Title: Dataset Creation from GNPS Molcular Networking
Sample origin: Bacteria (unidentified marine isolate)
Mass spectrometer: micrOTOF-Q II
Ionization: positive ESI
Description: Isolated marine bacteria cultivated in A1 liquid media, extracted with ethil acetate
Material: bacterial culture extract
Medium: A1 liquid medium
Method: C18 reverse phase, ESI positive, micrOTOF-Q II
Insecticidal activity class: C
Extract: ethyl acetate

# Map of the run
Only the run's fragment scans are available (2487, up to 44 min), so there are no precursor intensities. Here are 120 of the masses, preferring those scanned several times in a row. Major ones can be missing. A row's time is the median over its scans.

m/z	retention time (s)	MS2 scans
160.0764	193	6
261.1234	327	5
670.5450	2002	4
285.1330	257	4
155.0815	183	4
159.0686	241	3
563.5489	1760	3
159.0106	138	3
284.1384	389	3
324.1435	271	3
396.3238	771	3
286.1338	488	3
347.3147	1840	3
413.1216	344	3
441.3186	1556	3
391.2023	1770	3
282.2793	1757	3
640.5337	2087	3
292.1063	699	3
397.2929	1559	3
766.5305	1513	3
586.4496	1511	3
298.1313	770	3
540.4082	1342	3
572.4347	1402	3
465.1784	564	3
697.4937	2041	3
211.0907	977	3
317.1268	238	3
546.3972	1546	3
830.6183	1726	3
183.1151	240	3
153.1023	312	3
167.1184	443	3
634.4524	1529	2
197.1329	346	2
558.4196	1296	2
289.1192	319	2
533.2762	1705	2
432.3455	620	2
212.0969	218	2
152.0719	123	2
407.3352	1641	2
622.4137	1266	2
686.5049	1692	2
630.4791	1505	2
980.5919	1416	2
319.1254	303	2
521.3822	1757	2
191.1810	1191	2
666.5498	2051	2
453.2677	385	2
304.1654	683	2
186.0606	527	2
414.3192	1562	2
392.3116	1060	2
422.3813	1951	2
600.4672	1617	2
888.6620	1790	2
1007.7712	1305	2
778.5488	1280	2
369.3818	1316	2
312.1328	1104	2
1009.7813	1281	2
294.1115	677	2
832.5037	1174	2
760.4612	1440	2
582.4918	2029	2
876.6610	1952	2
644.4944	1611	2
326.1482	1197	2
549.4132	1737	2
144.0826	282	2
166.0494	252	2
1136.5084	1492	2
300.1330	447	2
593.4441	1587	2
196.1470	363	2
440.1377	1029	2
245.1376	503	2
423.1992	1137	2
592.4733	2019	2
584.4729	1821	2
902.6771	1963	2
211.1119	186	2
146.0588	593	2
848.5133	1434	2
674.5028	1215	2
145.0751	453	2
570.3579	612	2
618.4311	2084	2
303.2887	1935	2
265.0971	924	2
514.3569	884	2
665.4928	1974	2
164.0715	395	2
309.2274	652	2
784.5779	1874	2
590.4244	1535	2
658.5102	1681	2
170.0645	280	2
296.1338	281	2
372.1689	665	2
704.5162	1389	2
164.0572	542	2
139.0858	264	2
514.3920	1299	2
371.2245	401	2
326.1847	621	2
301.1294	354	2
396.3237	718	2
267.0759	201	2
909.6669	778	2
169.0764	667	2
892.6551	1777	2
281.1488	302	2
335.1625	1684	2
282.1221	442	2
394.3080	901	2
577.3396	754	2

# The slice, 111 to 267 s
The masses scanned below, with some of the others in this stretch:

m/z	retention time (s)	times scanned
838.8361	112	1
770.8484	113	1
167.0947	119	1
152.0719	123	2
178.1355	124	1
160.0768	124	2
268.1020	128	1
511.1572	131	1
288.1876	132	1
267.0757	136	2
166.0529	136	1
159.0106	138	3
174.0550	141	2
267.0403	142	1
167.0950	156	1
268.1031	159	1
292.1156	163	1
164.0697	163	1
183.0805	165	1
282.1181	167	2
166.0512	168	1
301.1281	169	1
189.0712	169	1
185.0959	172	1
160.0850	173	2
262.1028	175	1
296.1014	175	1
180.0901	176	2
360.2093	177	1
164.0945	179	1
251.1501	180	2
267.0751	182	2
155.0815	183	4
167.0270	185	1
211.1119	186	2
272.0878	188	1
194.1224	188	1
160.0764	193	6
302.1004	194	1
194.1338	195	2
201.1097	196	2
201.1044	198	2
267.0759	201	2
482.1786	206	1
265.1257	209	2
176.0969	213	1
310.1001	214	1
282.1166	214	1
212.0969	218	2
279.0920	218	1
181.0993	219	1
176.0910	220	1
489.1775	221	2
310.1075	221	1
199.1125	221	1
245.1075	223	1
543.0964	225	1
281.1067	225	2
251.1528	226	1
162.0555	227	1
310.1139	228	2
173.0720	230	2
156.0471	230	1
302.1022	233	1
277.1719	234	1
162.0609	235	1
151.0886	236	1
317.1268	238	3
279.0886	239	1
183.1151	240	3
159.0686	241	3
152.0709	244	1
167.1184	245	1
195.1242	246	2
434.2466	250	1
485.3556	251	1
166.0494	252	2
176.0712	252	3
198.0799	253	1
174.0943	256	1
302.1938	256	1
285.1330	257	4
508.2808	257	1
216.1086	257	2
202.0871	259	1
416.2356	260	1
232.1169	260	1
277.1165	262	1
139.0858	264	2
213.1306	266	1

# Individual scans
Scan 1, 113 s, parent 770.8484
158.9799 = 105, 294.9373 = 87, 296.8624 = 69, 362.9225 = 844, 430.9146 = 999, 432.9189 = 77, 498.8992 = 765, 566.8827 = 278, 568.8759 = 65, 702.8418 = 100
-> Reads as salt cluster ion. A better scan would help confirm this.

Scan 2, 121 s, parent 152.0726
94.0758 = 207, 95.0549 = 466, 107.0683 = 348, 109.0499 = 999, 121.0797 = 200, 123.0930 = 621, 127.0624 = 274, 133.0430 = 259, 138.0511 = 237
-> Formula: undetermined. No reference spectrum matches.

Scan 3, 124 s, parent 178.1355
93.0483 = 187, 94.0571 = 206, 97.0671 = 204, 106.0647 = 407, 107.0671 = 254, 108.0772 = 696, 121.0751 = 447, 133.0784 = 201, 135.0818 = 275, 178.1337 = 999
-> Losses from the precursor: C2H7N to 133.0784. Formula: undetermined. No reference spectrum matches.

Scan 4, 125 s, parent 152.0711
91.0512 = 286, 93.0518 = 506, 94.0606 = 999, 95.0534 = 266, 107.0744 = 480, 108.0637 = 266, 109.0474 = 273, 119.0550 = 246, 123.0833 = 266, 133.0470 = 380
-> Ion formula probably C8H10NO2+. Much of the strong signal is not assigned to this ion.

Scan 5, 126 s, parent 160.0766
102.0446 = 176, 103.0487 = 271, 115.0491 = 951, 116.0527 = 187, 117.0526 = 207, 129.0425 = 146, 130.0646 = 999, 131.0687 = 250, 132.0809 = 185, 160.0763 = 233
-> C10H10NO+; most likely C10H9NO as [M+H]+. No structure assigned. Much of the strong signal is not assigned to this ion.

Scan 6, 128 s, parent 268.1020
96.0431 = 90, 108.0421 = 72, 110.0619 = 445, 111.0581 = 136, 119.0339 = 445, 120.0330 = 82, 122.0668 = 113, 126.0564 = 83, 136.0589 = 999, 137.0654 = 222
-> Losses from the precursor: C5H8O4 to 136.0589. Formula: undetermined. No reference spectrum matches.

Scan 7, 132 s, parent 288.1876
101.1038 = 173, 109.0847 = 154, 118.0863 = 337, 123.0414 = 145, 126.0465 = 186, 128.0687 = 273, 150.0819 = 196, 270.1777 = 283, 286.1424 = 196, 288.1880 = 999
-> Losses from the precursor: H2O to 270.1777. Fragments with one fitting formula: 118.0863 C5H12NO2+. Formula: undetermined. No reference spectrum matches.

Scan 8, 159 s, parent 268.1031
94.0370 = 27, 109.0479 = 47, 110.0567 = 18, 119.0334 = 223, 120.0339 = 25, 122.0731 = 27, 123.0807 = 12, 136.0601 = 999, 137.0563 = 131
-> [M+H]+ of C10H13N5O4, probably Adenosine, Nc1ncnc2c1ncn2C1OC(CO)C(O)C1O.
Ranked candidates for C10H13N5O4 [M+H]+:
- 0.76 Adenosine, Nc1ncnc2c1ncn2C1OC(CO)C(O)C1O
- 0.24 something else
Peak assignments:
- 109.0479 C3H9O4+ loss of C7H5N5
- 137.0563 C3H9N2O4+ loss of C7H5N3

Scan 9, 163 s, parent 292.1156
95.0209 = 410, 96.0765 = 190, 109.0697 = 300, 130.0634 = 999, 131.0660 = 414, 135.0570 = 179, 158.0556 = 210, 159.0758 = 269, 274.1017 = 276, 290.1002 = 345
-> Losses from the precursor: H2O to 274.1017, C6H10O5 to 130.0634. Formula: undetermined. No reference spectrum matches.

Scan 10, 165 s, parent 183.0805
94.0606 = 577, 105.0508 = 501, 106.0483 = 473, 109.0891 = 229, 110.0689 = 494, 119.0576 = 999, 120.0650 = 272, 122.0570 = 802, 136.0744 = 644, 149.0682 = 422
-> Formula: undetermined. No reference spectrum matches.

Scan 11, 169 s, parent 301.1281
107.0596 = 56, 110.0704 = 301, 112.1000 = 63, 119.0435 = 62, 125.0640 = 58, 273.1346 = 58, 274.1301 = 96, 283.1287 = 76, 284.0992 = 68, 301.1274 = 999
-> Losses from the precursor: NH3 to 284.0992. Formula: undetermined. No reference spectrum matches.

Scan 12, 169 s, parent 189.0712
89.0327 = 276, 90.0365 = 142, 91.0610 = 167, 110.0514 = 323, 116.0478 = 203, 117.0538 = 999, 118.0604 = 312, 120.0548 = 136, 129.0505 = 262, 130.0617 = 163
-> Losses from the precursor: C2H4O2 to 129.0505. Formula: undetermined. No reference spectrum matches.

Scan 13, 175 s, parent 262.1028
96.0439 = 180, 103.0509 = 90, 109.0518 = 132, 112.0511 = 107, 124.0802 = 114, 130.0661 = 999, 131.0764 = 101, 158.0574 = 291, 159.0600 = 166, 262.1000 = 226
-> Candidate ion formulas, none certain: C9H16N3O6+, score 0.13. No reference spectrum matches.

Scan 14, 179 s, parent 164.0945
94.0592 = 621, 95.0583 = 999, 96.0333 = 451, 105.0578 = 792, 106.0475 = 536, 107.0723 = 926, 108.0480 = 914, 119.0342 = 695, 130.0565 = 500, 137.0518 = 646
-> Formula: undetermined. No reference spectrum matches.

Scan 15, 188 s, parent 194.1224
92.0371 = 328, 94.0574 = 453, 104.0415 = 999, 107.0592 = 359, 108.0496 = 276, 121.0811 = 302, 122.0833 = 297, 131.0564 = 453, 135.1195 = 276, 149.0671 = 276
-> Formula: undetermined. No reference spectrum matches.

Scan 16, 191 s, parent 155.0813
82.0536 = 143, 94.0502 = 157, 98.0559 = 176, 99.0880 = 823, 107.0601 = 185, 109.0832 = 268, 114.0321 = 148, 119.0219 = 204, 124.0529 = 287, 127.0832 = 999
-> Ion formula probably C7H11N2O2+. Much of the strong signal is not assigned to this ion.

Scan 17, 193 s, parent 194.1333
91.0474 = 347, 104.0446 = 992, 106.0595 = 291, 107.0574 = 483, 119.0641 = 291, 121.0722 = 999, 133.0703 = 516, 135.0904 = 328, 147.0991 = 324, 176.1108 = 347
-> Formula: undetermined. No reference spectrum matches.

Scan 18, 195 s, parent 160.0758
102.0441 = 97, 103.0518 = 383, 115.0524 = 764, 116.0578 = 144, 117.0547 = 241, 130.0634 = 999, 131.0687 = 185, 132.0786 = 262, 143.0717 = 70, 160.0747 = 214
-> C10H10NO+; most likely C10H9NO as [M+H]+. No structure assigned.
Peak assignments:
- 115.0524 C9H7+ loss of CH3NO
- 130.0634 C9H8N+ loss of CH2O
- 132.0786 C9H10N+ loss of CO
- 160.0747 C10H10NO+ (precursor)

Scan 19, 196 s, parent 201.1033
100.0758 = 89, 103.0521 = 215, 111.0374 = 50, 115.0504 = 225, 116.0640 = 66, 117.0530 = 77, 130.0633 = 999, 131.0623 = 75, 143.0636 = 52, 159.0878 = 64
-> C12H13N2O+; most likely C12H12N2O as [M+H]+. No structure assigned.
Peak assignments:
- 103.0521 C8H7+ loss of C4H6N2O
- 130.0633 C9H8N+ loss of C3H5NO

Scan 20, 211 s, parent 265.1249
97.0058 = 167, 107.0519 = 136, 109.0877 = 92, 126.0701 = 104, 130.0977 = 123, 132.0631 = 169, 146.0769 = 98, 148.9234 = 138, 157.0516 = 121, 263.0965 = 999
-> Fragments with one fitting formula: 132.0631 C5H10NO3+. Formula: undetermined. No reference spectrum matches.

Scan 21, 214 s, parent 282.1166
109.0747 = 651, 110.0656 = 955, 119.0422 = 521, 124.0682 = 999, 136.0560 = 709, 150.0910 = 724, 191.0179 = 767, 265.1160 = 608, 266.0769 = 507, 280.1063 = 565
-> Ion formula probably C11H16N5O4+. A better scan would help confirm this.

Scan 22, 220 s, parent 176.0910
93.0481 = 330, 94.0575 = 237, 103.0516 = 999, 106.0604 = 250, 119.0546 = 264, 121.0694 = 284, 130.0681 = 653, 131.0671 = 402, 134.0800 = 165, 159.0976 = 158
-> Losses from the precursor: C2H2O to 134.0800. Fragments with one fitting formula: 134.0800 C5H12NO3+. Formula: undetermined. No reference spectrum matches.

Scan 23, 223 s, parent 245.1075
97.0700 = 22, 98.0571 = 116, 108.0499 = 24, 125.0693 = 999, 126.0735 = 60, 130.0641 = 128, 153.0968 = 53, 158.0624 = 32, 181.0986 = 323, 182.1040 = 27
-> Candidate ion formulas, none certain: C9H17N4O2S+, score 0.09. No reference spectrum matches.

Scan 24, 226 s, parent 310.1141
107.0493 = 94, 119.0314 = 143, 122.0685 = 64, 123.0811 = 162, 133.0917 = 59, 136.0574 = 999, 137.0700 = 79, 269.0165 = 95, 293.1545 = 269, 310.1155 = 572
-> C12H16N5O5+; most likely C12H15N5O5 as [M+H]+. No structure assigned.
Ranked candidates for C12H15N5O5 [M+H]+:
- 0.12 CC(=O)OCC1OC(n2cnc3c(N)ncnc32)C(O)C1O
- 0.04 CCOC(=O)C1OC(n2cnc3c(N)ncnc32)C(O)C1O
- 0.84 something else
Peak assignments:
- 107.0493 C7H7O+
- 123.0811 C8H11O+ loss of C4H5N5O4
- 137.0700 C7H9N2O+ loss of C5H7N3O4
- 310.1155 C12H16N5O5+ (precursor)

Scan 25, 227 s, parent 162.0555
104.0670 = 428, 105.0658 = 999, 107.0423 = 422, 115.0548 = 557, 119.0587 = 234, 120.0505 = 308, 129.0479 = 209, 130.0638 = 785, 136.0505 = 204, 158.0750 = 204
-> Ion formula probably C9H8NO2+. Much of the strong signal is not assigned to this ion.

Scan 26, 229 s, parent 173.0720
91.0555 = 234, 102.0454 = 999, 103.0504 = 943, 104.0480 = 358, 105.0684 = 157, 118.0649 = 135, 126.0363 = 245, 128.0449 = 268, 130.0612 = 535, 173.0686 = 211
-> C10H9N2O+; most likely C10H8N2O as [M+H]+. No structure assigned.

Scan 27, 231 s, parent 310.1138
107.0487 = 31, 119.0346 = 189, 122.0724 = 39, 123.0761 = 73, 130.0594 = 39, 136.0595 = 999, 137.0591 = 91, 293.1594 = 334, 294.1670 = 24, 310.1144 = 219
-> C12H16N5O5+; most likely C12H15N5O5 as [M+H]+. No structure assigned.
Ranked candidates for C12H15N5O5 [M+H]+:
- 0.12 CC(=O)OCC1OC(n2cnc3c(N)ncnc32)C(O)C1O
- 0.04 CCOC(=O)C1OC(n2cnc3c(N)ncnc32)C(O)C1O
- 0.84 something else
Peak assignments:
- 123.0761 C3H11N2O3+ loss of C9H5N3O2
- 137.0591 C8H9O2+ loss of C4H7N5O3
- 310.1144 C12H16N5O5+ (precursor)

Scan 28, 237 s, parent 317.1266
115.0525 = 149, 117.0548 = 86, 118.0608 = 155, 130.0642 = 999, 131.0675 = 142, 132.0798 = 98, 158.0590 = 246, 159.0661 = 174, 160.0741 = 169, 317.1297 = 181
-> Ion formula probably C20H17N2O2+.
Peak assignments:
- 115.0525 C9H7+
- 130.0642 C9H8N+ loss of C11H9NO2
- 132.0798 C9H10N+ loss of C11H7NO2
- 158.0590 C10H8NO+ loss of C10H9NO
- 160.0741 C10H10NO+ loss of C10H7NO
- 317.1297 C20H17N2O2+ (precursor)

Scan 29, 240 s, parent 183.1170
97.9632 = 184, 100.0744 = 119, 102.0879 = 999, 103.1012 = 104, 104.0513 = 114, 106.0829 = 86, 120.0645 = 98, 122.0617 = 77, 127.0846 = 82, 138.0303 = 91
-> Formula: undetermined. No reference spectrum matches.

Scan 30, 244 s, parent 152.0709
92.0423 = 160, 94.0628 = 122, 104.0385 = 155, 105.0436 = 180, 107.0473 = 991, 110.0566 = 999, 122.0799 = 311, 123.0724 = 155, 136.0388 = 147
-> C8H10NO2+; most likely C8H9NO2 as [M+H]+. No structure assigned. Much of the strong signal is not assigned to this ion.

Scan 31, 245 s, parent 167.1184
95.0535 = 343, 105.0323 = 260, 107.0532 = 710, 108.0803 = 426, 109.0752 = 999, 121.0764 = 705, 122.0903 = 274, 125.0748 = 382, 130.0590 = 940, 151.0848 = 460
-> Ion formula probably C9H15N2O+. Much of the strong signal is not assigned to this ion.

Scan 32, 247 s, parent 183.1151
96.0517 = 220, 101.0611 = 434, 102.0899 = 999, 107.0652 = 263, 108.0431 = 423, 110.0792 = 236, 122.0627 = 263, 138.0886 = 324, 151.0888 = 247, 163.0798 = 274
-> Losses from the precursor: CH4O to 151.0888. Fragments with one fitting formula: 101.0611 C5H9O2+. Formula: undetermined. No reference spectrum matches.

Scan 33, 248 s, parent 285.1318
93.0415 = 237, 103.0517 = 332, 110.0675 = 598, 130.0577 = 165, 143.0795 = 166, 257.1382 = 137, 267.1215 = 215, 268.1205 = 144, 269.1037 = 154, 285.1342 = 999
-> Losses from the precursor: H2O to 267.1215. Formula: undetermined. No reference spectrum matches.

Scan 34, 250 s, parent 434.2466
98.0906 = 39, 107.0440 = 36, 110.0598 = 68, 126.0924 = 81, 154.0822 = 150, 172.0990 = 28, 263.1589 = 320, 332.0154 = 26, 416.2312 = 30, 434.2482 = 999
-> Fragments with one fitting formula: 126.0924 C7H12NO+. Formula: undetermined. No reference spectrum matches.

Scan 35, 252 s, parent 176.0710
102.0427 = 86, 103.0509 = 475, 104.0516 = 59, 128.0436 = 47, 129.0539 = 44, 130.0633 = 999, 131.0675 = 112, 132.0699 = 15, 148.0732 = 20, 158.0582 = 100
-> C10H10NO2+; most likely C10H9NO2 as [M+H]+. No structure assigned. A better scan would help confirm this.
Peak assignments:
- 130.0633 C9H8N+ loss of CH2O2
- 158.0582 C10H8NO+ loss of H2O

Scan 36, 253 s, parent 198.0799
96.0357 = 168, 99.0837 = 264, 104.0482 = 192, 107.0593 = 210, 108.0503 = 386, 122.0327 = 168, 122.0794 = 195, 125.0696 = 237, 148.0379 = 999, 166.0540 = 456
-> Losses from the precursor: CH4O to 166.0540. Fragments with one fitting formula: 122.0794 C4H12NO3+. Formula: undetermined. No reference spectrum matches.

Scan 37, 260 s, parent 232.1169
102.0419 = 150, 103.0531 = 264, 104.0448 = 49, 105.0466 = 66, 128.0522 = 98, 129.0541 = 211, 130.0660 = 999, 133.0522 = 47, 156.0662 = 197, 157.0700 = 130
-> Candidate ion formulas, none certain: C10H18NO5+, score 0.27. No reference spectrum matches.

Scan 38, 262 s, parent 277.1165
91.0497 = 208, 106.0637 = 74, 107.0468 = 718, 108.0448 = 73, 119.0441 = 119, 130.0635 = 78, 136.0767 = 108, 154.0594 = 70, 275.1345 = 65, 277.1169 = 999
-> Tentatively cyclo(3-Hydroxy-Pro-Tyr), O=C1NC(Cc2ccc(O)cc2)C(=O)N2CC(O)CC12 or a related isomer (C14H16N2O4, [M+H]+). Likely class: Carboxylic acids and derivatives. A better scan would help confirm this.
Ranked candidates for C14H16N2O4 [M+H]+:
- 0.35 cyclo(3-Hydroxy-Pro-Tyr), O=C1NC(Cc2ccc(O)cc2)C(=O)N2CC(O)CC12
- 0.65 something else
Peak assignments:
- 91.0497 C2H7N2O2+ loss of C12H10O2
- 106.0637 C7H8N+ loss of C7H9NO4
- 107.0468 C7H7O+ loss of C7H10N2O3
- 108.0448 C6H6NO+ loss of C8H11NO3
- 119.0441 C3H7N2O3+ loss of C11H10O
- 130.0635 C9H8N+ loss of C5H9NO4
- 136.0767 C8H10NO+ loss of C6H7NO3
- 277.1169 C14H17N2O4+ (precursor)

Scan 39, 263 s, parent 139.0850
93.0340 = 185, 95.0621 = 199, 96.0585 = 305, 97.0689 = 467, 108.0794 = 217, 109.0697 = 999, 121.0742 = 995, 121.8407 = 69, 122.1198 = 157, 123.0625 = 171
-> Ion formula probably C7H11N2O+. A better scan would help confirm this. Much of the strong signal is not assigned to this ion.

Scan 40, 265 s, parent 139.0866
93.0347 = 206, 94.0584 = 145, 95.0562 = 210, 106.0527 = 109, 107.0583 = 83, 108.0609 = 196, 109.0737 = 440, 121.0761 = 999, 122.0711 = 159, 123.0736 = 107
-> C7H11N2O+; most likely C7H10N2O as [M+H]+. No structure assigned.
Peak assignments:
- 93.0347 C6H5O+ loss of CH6N2
- 107.0583 C6H7N2+ loss of CH4O
- 109.0737 C6H9N2+ loss of CH2O
- 121.0761 C7H9N2+ loss of H2O

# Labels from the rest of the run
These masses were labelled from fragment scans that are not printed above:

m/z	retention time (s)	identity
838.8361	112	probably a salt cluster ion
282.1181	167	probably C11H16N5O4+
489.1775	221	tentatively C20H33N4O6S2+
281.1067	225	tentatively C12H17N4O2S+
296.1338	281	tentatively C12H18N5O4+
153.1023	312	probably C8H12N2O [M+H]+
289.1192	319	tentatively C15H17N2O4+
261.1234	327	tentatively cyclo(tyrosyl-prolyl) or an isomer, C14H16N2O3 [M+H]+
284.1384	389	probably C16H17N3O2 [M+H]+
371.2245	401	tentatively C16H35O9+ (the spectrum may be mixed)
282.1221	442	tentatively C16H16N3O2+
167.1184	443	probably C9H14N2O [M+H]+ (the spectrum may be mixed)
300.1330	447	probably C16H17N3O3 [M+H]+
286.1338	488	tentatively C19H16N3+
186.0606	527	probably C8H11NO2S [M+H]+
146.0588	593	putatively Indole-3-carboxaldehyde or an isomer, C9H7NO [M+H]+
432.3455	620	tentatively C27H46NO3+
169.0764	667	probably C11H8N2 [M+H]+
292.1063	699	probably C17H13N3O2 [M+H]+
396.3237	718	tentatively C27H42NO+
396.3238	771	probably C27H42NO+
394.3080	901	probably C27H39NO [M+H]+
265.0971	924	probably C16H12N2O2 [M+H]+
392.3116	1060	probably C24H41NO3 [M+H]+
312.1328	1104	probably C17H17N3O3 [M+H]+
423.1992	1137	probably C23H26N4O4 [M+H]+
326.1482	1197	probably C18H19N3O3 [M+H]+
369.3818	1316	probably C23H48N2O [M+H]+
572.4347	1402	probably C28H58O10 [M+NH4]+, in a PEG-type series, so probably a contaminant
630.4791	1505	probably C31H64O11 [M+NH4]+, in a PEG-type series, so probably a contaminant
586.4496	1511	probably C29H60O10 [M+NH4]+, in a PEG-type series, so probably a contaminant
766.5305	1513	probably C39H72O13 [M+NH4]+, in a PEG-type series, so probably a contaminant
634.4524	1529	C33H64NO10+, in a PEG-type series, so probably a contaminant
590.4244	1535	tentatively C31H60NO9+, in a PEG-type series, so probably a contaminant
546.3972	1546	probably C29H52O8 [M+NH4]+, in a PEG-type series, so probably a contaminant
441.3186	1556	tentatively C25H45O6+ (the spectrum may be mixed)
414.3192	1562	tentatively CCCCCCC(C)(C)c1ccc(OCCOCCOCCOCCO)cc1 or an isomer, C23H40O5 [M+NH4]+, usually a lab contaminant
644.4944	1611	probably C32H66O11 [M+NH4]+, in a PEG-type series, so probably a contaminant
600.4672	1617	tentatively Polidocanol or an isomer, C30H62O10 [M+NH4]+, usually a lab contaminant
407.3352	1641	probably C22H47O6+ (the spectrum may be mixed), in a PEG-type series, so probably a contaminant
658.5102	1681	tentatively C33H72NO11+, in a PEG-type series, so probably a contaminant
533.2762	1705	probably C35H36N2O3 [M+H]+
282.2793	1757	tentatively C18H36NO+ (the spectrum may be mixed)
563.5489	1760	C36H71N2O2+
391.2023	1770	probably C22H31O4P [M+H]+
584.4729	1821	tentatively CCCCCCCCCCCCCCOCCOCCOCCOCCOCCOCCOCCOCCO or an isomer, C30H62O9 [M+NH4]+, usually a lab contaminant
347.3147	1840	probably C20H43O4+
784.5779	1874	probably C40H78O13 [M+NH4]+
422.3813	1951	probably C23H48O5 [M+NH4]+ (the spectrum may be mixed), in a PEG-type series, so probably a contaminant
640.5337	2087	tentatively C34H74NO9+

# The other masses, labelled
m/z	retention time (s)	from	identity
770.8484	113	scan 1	probably a salt cluster ion
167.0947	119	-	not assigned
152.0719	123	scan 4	tentatively C8H10NO2+ (the spectrum may be mixed)
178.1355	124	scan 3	not assigned
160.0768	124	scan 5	probably C10H9NO [M+H]+ (the spectrum may be mixed)
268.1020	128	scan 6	not assigned
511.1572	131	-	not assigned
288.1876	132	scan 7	not assigned
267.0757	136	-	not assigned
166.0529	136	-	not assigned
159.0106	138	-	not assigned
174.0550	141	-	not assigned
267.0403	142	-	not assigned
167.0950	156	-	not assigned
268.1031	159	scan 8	likely Adenosine, C10H13N5O4 [M+H]+
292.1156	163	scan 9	not assigned
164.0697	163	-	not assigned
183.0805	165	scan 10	not assigned
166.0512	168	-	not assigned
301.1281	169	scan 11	not assigned
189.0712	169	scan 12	not assigned
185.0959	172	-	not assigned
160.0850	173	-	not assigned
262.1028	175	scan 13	not assigned
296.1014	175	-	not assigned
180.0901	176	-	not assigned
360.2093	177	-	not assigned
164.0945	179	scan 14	not assigned
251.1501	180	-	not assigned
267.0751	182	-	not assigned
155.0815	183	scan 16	tentatively C7H11N2O2+ (the spectrum may be mixed)
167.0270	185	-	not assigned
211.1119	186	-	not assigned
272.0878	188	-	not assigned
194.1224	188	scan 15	not assigned
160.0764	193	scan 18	probably C10H9NO [M+H]+
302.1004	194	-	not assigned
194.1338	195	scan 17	not assigned
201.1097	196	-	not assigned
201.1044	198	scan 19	probably C12H12N2O [M+H]+
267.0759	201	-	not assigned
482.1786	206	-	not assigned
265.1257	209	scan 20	not assigned
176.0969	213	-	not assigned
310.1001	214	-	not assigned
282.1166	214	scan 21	tentatively C11H16N5O4+
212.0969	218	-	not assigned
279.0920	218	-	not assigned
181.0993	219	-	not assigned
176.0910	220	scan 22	not assigned
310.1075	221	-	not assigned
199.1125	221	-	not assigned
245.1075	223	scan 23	not assigned
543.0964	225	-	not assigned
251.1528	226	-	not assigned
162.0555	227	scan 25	tentatively C9H8NO2+ (the spectrum may be mixed)
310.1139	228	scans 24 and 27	probably C12H15N5O5 [M+H]+
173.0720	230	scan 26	probably C10H8N2O [M+H]+
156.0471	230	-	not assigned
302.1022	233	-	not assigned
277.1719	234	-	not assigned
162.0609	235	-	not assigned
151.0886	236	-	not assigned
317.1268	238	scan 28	tentatively C20H17N2O2+
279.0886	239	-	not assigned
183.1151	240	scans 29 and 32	not assigned
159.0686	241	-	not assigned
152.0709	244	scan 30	probably C8H9NO2 [M+H]+ (the spectrum may be mixed)
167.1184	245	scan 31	tentatively C9H15N2O+ (the spectrum may be mixed)
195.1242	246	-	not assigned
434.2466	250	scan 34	not assigned
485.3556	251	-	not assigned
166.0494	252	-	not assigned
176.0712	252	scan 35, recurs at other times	probably C10H9NO2 [M+H]+ (perhaps background, or a peak's tail)
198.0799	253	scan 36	not assigned
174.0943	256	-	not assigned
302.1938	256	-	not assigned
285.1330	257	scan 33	not assigned
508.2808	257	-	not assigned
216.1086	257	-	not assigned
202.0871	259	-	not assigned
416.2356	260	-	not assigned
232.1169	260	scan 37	not assigned
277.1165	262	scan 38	tentatively cyclo(3-Hydroxy-Pro-Tyr) or an isomer, C14H16N2O4 [M+H]+
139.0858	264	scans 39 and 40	probably C7H10N2O [M+H]+
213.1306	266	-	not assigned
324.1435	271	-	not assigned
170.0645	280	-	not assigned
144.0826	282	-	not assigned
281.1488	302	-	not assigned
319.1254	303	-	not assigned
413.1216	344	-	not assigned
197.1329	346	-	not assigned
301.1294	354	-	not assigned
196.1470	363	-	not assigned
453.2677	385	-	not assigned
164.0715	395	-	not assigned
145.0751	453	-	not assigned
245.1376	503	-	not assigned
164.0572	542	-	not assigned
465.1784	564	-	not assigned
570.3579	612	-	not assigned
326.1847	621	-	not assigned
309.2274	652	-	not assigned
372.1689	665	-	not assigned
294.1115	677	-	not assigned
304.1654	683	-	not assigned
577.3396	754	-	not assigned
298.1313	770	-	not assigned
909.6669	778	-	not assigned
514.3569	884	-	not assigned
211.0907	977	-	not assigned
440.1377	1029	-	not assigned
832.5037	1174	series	probably a PEG-type polymer or detergent, in a series with steps of C2H4O
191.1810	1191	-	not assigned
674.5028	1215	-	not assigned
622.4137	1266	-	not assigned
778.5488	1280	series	probably a PEG-type polymer or detergent, in a series with steps of C2H4O
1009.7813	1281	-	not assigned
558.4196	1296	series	probably a PEG-type polymer or detergent, in a series with steps of C2H4O
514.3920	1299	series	probably a PEG-type polymer or detergent, in a series with steps of C2H4O
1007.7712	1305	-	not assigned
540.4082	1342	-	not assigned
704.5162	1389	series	probably a PEG-type polymer or detergent, in a series with steps of C2H4O
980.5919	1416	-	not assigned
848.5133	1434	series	probably a PEG-type polymer or detergent, in a series with steps of C2H4O
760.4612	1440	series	probably a PEG-type polymer or detergent, in a series with steps of C2H4O
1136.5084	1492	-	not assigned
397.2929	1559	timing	probably [M+H]+ of the molecule that gives 414.3192 (tentatively CCCCCCC(C)(C)c1ccc(OCCOCCOCCOCCO)cc1 or an isomer), usually a lab contaminant
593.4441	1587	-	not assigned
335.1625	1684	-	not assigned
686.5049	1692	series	probably a PEG-type polymer or detergent, in a series with steps of C2H4O
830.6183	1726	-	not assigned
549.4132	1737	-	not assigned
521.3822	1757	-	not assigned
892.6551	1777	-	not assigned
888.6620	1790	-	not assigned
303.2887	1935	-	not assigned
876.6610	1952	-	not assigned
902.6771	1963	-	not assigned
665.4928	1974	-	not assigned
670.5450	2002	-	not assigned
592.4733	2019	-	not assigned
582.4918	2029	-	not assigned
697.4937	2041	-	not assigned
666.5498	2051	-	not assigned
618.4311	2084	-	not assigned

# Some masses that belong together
- At 1562 s, 2 masses probably come from one molecule, tentatively CCCCCCC(C)(C)c1ccc(OCCOCCOCCOCCO)cc1 or an isomer (C23H40O5), usually a lab contaminant: 414.3192 [M+NH4]+ and 397.2929 [M+H]+.